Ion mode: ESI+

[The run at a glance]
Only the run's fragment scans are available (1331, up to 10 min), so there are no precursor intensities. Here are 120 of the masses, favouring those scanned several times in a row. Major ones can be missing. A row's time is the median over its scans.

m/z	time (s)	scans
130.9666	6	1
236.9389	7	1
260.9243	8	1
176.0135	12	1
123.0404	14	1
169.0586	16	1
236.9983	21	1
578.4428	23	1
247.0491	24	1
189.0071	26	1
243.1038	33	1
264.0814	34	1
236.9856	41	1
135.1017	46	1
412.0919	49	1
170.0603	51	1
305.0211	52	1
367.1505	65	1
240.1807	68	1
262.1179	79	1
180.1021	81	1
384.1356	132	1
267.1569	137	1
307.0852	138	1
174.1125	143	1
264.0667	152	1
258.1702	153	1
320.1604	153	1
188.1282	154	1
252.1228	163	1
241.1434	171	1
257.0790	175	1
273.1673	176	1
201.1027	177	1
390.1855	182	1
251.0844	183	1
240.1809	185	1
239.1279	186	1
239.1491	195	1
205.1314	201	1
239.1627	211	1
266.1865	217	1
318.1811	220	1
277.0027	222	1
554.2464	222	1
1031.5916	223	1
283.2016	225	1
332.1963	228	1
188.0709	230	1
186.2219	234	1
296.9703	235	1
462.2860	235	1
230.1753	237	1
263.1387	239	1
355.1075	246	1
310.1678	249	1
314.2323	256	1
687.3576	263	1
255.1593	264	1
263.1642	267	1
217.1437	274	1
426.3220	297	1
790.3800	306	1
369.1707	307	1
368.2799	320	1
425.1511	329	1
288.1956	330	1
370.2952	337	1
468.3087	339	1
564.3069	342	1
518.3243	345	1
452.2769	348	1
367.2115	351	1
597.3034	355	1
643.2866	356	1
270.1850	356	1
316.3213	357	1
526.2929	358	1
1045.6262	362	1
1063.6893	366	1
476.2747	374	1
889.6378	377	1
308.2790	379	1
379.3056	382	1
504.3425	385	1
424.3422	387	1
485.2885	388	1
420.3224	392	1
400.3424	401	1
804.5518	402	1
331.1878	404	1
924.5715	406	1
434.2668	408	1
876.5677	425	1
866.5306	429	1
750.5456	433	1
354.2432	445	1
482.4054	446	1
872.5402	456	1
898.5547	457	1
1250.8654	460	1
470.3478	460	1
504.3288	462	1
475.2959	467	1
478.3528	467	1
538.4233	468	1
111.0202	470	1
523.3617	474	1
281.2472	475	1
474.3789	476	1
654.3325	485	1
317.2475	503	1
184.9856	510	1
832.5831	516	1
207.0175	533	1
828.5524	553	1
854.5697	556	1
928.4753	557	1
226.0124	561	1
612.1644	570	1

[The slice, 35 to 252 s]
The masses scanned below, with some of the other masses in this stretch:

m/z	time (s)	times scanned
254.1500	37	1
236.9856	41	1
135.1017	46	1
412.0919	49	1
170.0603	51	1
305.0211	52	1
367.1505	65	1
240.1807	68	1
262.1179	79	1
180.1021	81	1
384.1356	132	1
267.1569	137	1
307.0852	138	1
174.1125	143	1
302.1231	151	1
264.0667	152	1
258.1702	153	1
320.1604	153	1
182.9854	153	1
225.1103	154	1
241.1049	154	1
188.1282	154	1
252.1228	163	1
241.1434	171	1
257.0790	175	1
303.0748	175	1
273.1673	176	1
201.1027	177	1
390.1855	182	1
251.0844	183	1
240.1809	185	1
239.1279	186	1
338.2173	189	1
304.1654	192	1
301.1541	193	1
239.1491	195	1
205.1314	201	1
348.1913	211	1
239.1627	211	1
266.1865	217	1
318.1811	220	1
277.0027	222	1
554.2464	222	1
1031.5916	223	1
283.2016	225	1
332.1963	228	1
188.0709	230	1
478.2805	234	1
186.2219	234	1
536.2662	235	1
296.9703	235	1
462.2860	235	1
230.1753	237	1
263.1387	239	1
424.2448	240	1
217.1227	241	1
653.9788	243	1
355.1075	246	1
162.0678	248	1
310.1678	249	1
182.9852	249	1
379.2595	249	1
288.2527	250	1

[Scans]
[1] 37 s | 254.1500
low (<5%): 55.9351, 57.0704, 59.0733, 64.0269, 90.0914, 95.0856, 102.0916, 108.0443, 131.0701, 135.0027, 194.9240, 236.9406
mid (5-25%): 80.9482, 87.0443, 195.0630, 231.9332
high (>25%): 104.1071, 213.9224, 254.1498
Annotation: Tentative composition C12H20N3O3+. This ion alone may not settle the call.
Fragment ions:
- 87.0443: C4H7O2+
- 102.0916: C5H12NO+
- 104.1071: C5H14NO+
- 254.1498: precursor

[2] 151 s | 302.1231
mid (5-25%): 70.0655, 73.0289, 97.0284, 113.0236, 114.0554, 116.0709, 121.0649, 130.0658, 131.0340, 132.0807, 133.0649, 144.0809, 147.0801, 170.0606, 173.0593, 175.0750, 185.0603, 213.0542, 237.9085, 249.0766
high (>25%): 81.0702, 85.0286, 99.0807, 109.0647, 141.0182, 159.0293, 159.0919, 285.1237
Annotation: C13H20NO7+; most likely C13H16O7 as [M+NH4]+. No structure assigned.
Fragment ions:
- 73.0289: C3H5O2+
- 81.0702: C6H9+
- 85.0286: C4H5O2+
- 97.0284: C5H5O2+
- 99.0807: C6H11O+
- 109.0647: C7H9O+
- 113.0236: C5H5O3+
- 121.0649: C8H9O+
- 131.0340: C5H7O4+
- 133.0649: C9H9O+
- 141.0182: C6H5O4+
- 147.0801: C10H11O+
- 159.0293: C6H7O5+
- 170.0606: C11H8NO+
- 173.0593: C11H9O2+
- 175.0750: C11H11O2+
- 185.0603: C12H9O2+
- 213.0542: C13H9O3+
- 249.0766: C13H13O5+ (2 H2O + NH3 lost)
Candidates for C13H16O7 [M+NH4]+, with the chance of each:
- P-cresol glucuronide, Cc1ccc(OC2OC(C(=O)O)C(O)C(O)C2O)cc1, p=0.14
- not listed, p=0.86

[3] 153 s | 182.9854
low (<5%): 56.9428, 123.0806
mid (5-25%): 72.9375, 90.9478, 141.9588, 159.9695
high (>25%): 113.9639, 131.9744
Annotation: Likely inorganic or metal-containing ion.

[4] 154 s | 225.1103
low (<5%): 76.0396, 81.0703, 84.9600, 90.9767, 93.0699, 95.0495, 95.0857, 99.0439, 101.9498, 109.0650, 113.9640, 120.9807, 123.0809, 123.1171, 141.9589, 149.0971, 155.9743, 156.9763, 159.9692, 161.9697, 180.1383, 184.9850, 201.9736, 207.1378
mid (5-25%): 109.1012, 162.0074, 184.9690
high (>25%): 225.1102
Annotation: Composition C10H18NaO4+; not identified further. This ion alone may not settle the call.

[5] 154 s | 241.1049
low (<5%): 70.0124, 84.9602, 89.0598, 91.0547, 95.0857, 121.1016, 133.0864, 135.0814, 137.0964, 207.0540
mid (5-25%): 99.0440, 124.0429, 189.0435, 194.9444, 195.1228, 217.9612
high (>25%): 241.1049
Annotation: Composition C10H18NaO5+; not identified further. This ion alone may not settle the call.

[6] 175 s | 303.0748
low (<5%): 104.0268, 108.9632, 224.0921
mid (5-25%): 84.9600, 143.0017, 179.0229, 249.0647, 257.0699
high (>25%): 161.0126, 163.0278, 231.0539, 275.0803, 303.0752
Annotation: Losses from the precursor: CO to 275.0803, CH2O2 to 257.0699.

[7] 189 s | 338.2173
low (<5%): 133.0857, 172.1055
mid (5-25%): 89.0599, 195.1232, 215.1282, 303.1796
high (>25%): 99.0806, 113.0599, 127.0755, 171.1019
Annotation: C15H32NO7+; most likely C15H28O7 as [M+NH4]+. No structure assigned. Likely class: Fatty Acyls.
Fragment ions:
- 89.0599: C4H9O2+
- 99.0806: C6H11O+
- 113.0599: C6H9O2+
- 127.0755: C7H11O2+
- 171.1019: C9H15O3+
- 195.1232: C8H19O5+
- 303.1796: C15H27O6+ (H2O + NH3 lost)
Candidates for C15H28O7 [M+NH4]+, with the chance of each:
- CC(=O)CCCCC(=O)OCCOCCOCCOCCO (in silico), p=0.14
- CC(=O)CCC(C)C(=O)OCCOCCOCCOCCO (in silico), p=0.10
- not listed, p=0.76

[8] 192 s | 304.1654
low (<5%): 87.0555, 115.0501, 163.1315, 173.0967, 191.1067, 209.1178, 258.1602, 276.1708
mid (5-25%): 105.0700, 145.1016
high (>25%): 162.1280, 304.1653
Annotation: C16H22N3O3+; most likely C16H21N3O3 as [M+H]+. No structure assigned.
Fragment ions:
- 87.0555: C3H7N2O+
- 105.0700: C8H9+
- 145.1016: C11H13+
- 162.1280: C11H16N+
- 191.1067: C12H15O2+
- 209.1178: C12H17O3+ (C4H5N3 lost)
- 258.1602: C15H20N3O+ (CH2O2 lost)
- 276.1708: C15H22N3O2+ (CO lost)
- 304.1653: precursor

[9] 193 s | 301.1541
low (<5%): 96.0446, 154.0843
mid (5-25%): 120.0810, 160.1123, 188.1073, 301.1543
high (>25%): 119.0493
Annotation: Ranked ion formulas (unconfirmed): C17H21N2O3+, score 0.78. If right, neutral C17H20N2O3, [M+H]+. Assuming C17H21N2O3+: fragment formulas: 188.1073 C12H14NO+, 160.1123 C11H14N+, 120.0810 C8H10N+, 119.0493 C8H7O+.

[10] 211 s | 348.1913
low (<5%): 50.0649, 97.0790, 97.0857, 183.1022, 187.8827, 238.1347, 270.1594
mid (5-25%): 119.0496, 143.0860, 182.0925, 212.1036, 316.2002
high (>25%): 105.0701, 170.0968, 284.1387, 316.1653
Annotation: C18H26N3O4+; most likely C18H25N3O4 as [M+H]+. No structure assigned.
Fragment ions:
- 105.0701: C8H9+
- 119.0496: C8H7O+
- 143.0860: C11H11+
- 170.0968: C12H12N+
- 182.0925: C8H12N3O2+
- 183.1022: C10H15O3+
- 212.1036: C9H14N3O3+
- 238.1347: C15H16N3+
- 270.1594: C16H20N3O+ (C2H6O3 lost)
- 284.1387: C16H18N3O2+
- 316.1653: C17H22N3O3+ (CH4O lost)

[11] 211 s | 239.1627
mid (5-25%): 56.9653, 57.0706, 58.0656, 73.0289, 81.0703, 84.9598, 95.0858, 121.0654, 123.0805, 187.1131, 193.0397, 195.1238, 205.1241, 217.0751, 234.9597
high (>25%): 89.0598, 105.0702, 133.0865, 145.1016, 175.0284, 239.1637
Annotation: Small ions: 133.0865 C6H13O3+, 123.0805 C8H11O+, 105.0702 C8H9+, 95.0858 C7H11+, 89.0598 C4H9O2+, 81.0703 C6H9+, 73.0289 C3H5O2+, 58.0656 C3H8N+, 57.0706 C4H9+. Possible markers: 133.0865 (polyethylene glycol unit), 89.0598 (polyethylene glycol unit).

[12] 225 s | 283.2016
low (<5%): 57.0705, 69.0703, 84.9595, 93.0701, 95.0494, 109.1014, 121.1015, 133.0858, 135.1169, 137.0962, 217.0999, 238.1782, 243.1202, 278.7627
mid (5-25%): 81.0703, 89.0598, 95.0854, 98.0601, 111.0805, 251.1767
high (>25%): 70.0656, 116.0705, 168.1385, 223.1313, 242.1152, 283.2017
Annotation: Tentative composition C15H27N2O3+. Likely class: Carboxylic acids and derivatives.
Fragment ions:
- 69.0703: C5H9+
- 70.0656: C4H8N+
- 81.0703: C6H9+
- 95.0854: C7H11+
- 98.0601: C5H8NO+
- 111.0805: C7H11O+
- 116.0705: C5H10NO2+
- 121.1015: C9H13+
- 135.1169: C10H15+
- 168.1385: C10H18NO+
- 251.1767: C14H23N2O2+ (CH4O lost)
- 283.2017: precursor

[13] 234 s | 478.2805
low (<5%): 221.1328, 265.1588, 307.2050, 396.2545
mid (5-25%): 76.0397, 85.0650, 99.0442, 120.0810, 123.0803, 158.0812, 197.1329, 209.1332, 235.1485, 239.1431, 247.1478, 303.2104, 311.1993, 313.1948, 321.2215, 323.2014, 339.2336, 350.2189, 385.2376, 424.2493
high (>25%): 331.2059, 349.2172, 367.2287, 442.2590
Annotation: C26H40NO7+; most likely C26H39NO7 as [M+H]+. No structure assigned. Likely class: Steroids and steroid derivatives.
Fragment ions:
- 76.0397: C2H6NO2+
- 85.0650: C5H9O+
- 99.0442: C5H7O2+
- 120.0810: C8H10N+
- 123.0803: C8H11O+
- 158.0812: C7H12NO3+
- 197.1329: C15H17+
- 209.1332: C16H17+
- 221.1328: C17H17+
- 235.1485: C18H19+
- 239.1431: C17H19O+
- 247.1478: C19H19+
- 303.2104: C23H27+
- 313.1948: C24H25+
- 321.2215: C23H29O+
- 331.2059: C24H27O+
- 339.2336: C23H31O2+
- 349.2172: C24H29O2+
- 367.2287: C24H31O3+
- 385.2376: C24H33O4+ (C2H7NO3 lost)
- 396.2545: C25H34NO3+
- 424.2493: C26H34NO4+ (3 H2O lost)
- 442.2590: C26H36NO5+ (2 H2O lost)

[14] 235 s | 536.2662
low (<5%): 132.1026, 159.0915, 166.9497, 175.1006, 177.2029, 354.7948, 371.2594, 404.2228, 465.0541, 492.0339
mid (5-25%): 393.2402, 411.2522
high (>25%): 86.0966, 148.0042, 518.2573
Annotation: C26H43NNaO7S+; most likely C26H43NO7S as [M+Na]+. No structure assigned. Likely class: Steroids and steroid derivatives.
Fragment ions:
- 86.0966: C5H12N+
- 148.0042: C2H7NNaO3S+
- 411.2522: C24H36NaO4+
- 518.2573: C26H41NNaO6S+ (H2O lost)

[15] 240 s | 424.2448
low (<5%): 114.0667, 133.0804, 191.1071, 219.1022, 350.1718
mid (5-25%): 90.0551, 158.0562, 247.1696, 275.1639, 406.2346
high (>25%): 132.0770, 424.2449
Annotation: Tentative composition C21H34N3O6+. Likely class: Carboxylic acids and derivatives.
Fragment ions:
- 90.0551: C3H8NO2+
- 132.0770: C4H10N3O2+
- 158.0562: C5H8N3O3+
- 219.1022: C13H15O3+
- 247.1696: C16H23O2+
- 275.1639: C17H23O3+
- 406.2346: C21H32N3O5+ (H2O lost)
- 424.2449: precursor

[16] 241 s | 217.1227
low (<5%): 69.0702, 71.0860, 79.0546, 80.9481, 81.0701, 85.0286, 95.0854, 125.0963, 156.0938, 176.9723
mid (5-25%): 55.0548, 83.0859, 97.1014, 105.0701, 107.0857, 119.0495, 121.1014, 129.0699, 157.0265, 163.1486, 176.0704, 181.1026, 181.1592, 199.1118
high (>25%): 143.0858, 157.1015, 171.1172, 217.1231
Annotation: Composition C14H17O2+; not identified further.
Fragment ions:
- 55.0548: C4H7+
- 81.0701: C6H9+
- 83.0859: C6H11+
- 97.1014: C7H13+
- 105.0701: C8H9+
- 107.0857: C8H11+
- 119.0495: C8H7O+ (C6H10O lost)
- 121.1014: C9H13+ (C5H4O2 lost)
- 129.0699: C10H9+ (C4H8O2 lost)
- 143.0858: C11H11+ (C3H6O2 lost)
- 157.1015: C12H13+ (C2H4O2 lost)
- 171.1172: C13H15+ (CH2O2 lost)
- 199.1118: C14H15O+ (H2O lost)
- 217.1231: precursor

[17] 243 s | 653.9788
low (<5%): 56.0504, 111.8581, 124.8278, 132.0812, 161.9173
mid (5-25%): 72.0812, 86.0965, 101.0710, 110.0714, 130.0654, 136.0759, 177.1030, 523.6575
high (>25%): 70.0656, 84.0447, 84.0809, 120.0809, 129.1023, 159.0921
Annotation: Small ions: 159.0921 C10H11N2+, 136.0759 C8H10NO+, 130.0654 C9H8N+, 129.1023 C6H13N2O+, 120.0809 C8H10N+, 110.0714 C5H8N3+, 101.0710 C4H9N2O+, 86.0965 C5H12N+, 84.0809 C5H10N+, 84.0447 C4H6NO+, 72.0812 C4H10N+, 70.0656 C4H8N+. Possible markers: 159.0921 (tryptophan immonium), 120.0809 (phenylalanine immonium), 84.0809 (lysine or pipecolate immonium).

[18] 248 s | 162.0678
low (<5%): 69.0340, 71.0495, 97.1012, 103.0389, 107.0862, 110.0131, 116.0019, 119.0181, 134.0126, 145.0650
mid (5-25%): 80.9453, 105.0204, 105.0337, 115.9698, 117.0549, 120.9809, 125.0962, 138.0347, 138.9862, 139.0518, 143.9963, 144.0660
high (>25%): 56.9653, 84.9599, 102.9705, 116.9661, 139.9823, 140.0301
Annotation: No annotation.

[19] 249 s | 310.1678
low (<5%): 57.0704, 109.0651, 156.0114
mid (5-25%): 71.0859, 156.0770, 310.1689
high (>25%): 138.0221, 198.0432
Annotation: Ranked ion formulas (unconfirmed): C16H25ClN3O+, score 0.27; C13H28NO5S+, score 0.22. Small ions: 71.0859 C5H11+.

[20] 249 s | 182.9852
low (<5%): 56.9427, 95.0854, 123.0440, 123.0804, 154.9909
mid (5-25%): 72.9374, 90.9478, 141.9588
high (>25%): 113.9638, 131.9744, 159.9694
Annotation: Likely inorganic or metal-containing ion.

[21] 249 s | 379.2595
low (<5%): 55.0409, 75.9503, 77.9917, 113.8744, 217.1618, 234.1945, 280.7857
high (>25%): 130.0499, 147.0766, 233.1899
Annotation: Ranked ion formulas (unconfirmed): C21H35N2O4+, score 0.78. If right, neutral C21H34N2O4, [M+H]+. Assuming C21H35N2O4+: fragments: 233.1899 C16H25O+, 147.0766 C5H11N2O3+, 130.0499 C5H8NO3+.

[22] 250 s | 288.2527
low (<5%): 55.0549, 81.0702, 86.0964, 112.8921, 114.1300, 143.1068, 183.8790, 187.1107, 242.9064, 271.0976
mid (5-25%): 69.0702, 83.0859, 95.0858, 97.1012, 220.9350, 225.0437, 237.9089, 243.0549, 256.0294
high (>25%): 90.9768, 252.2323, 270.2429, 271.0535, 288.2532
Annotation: Composition C16H34NO3+; not identified further. A better scan would help confirm this. Some main peaks are unassigned, so the spectrum may be mixed.

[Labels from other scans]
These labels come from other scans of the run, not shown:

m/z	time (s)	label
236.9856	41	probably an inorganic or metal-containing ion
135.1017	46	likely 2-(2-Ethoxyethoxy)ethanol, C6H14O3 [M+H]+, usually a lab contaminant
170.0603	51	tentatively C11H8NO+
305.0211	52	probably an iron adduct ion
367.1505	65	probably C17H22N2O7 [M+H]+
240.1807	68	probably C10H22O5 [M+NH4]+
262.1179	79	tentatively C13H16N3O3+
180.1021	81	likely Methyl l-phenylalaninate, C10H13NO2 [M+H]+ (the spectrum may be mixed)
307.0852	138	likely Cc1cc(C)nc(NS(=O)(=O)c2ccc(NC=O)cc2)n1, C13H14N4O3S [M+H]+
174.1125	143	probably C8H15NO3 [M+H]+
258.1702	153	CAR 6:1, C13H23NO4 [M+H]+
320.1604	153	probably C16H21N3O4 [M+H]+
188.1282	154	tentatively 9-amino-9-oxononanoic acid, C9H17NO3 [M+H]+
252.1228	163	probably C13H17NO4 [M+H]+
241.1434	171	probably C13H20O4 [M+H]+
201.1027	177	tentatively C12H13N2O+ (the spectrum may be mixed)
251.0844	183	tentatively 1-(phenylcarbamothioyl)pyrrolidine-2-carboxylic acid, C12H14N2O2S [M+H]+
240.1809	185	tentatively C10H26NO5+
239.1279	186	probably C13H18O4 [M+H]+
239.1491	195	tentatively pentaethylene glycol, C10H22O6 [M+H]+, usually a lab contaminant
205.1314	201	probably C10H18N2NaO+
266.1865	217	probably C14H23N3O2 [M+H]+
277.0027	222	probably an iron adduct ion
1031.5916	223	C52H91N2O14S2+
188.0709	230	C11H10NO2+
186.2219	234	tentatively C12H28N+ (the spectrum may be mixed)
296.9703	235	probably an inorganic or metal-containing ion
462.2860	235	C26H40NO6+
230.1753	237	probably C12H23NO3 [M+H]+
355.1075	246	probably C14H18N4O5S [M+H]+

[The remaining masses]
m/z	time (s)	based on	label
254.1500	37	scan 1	tentatively C12H20N3O3+
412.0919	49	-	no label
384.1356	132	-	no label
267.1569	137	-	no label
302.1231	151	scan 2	probably C13H16O7 [M+NH4]+
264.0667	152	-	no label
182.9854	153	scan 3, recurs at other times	probably an inorganic or metal-containing ion (perhaps background, or a peak's tail)
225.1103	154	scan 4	probably C10H18NaO4+
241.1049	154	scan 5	probably C10H18NaO5+
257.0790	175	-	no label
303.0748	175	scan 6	no label
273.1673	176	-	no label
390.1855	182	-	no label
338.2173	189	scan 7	probably C15H28O7 [M+NH4]+
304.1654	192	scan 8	probably C16H21N3O3 [M+H]+
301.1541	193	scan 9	no label
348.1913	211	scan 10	probably C18H25N3O4 [M+H]+
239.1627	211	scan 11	no label
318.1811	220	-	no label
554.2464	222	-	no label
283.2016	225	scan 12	tentatively C15H27N2O3+
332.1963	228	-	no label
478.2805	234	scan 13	probably C26H39NO7 [M+H]+
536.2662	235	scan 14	probably C26H43NO7S [M+Na]+
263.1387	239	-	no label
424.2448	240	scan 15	tentatively C21H34N3O6+
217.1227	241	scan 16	C14H17O2+
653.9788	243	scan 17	no label
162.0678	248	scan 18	no label
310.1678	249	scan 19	no label
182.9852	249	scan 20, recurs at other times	probably an inorganic or metal-containing ion (perhaps background, or a peak's tail)
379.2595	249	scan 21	no label
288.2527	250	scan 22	probably C16H34NO3+ (the spectrum may be mixed)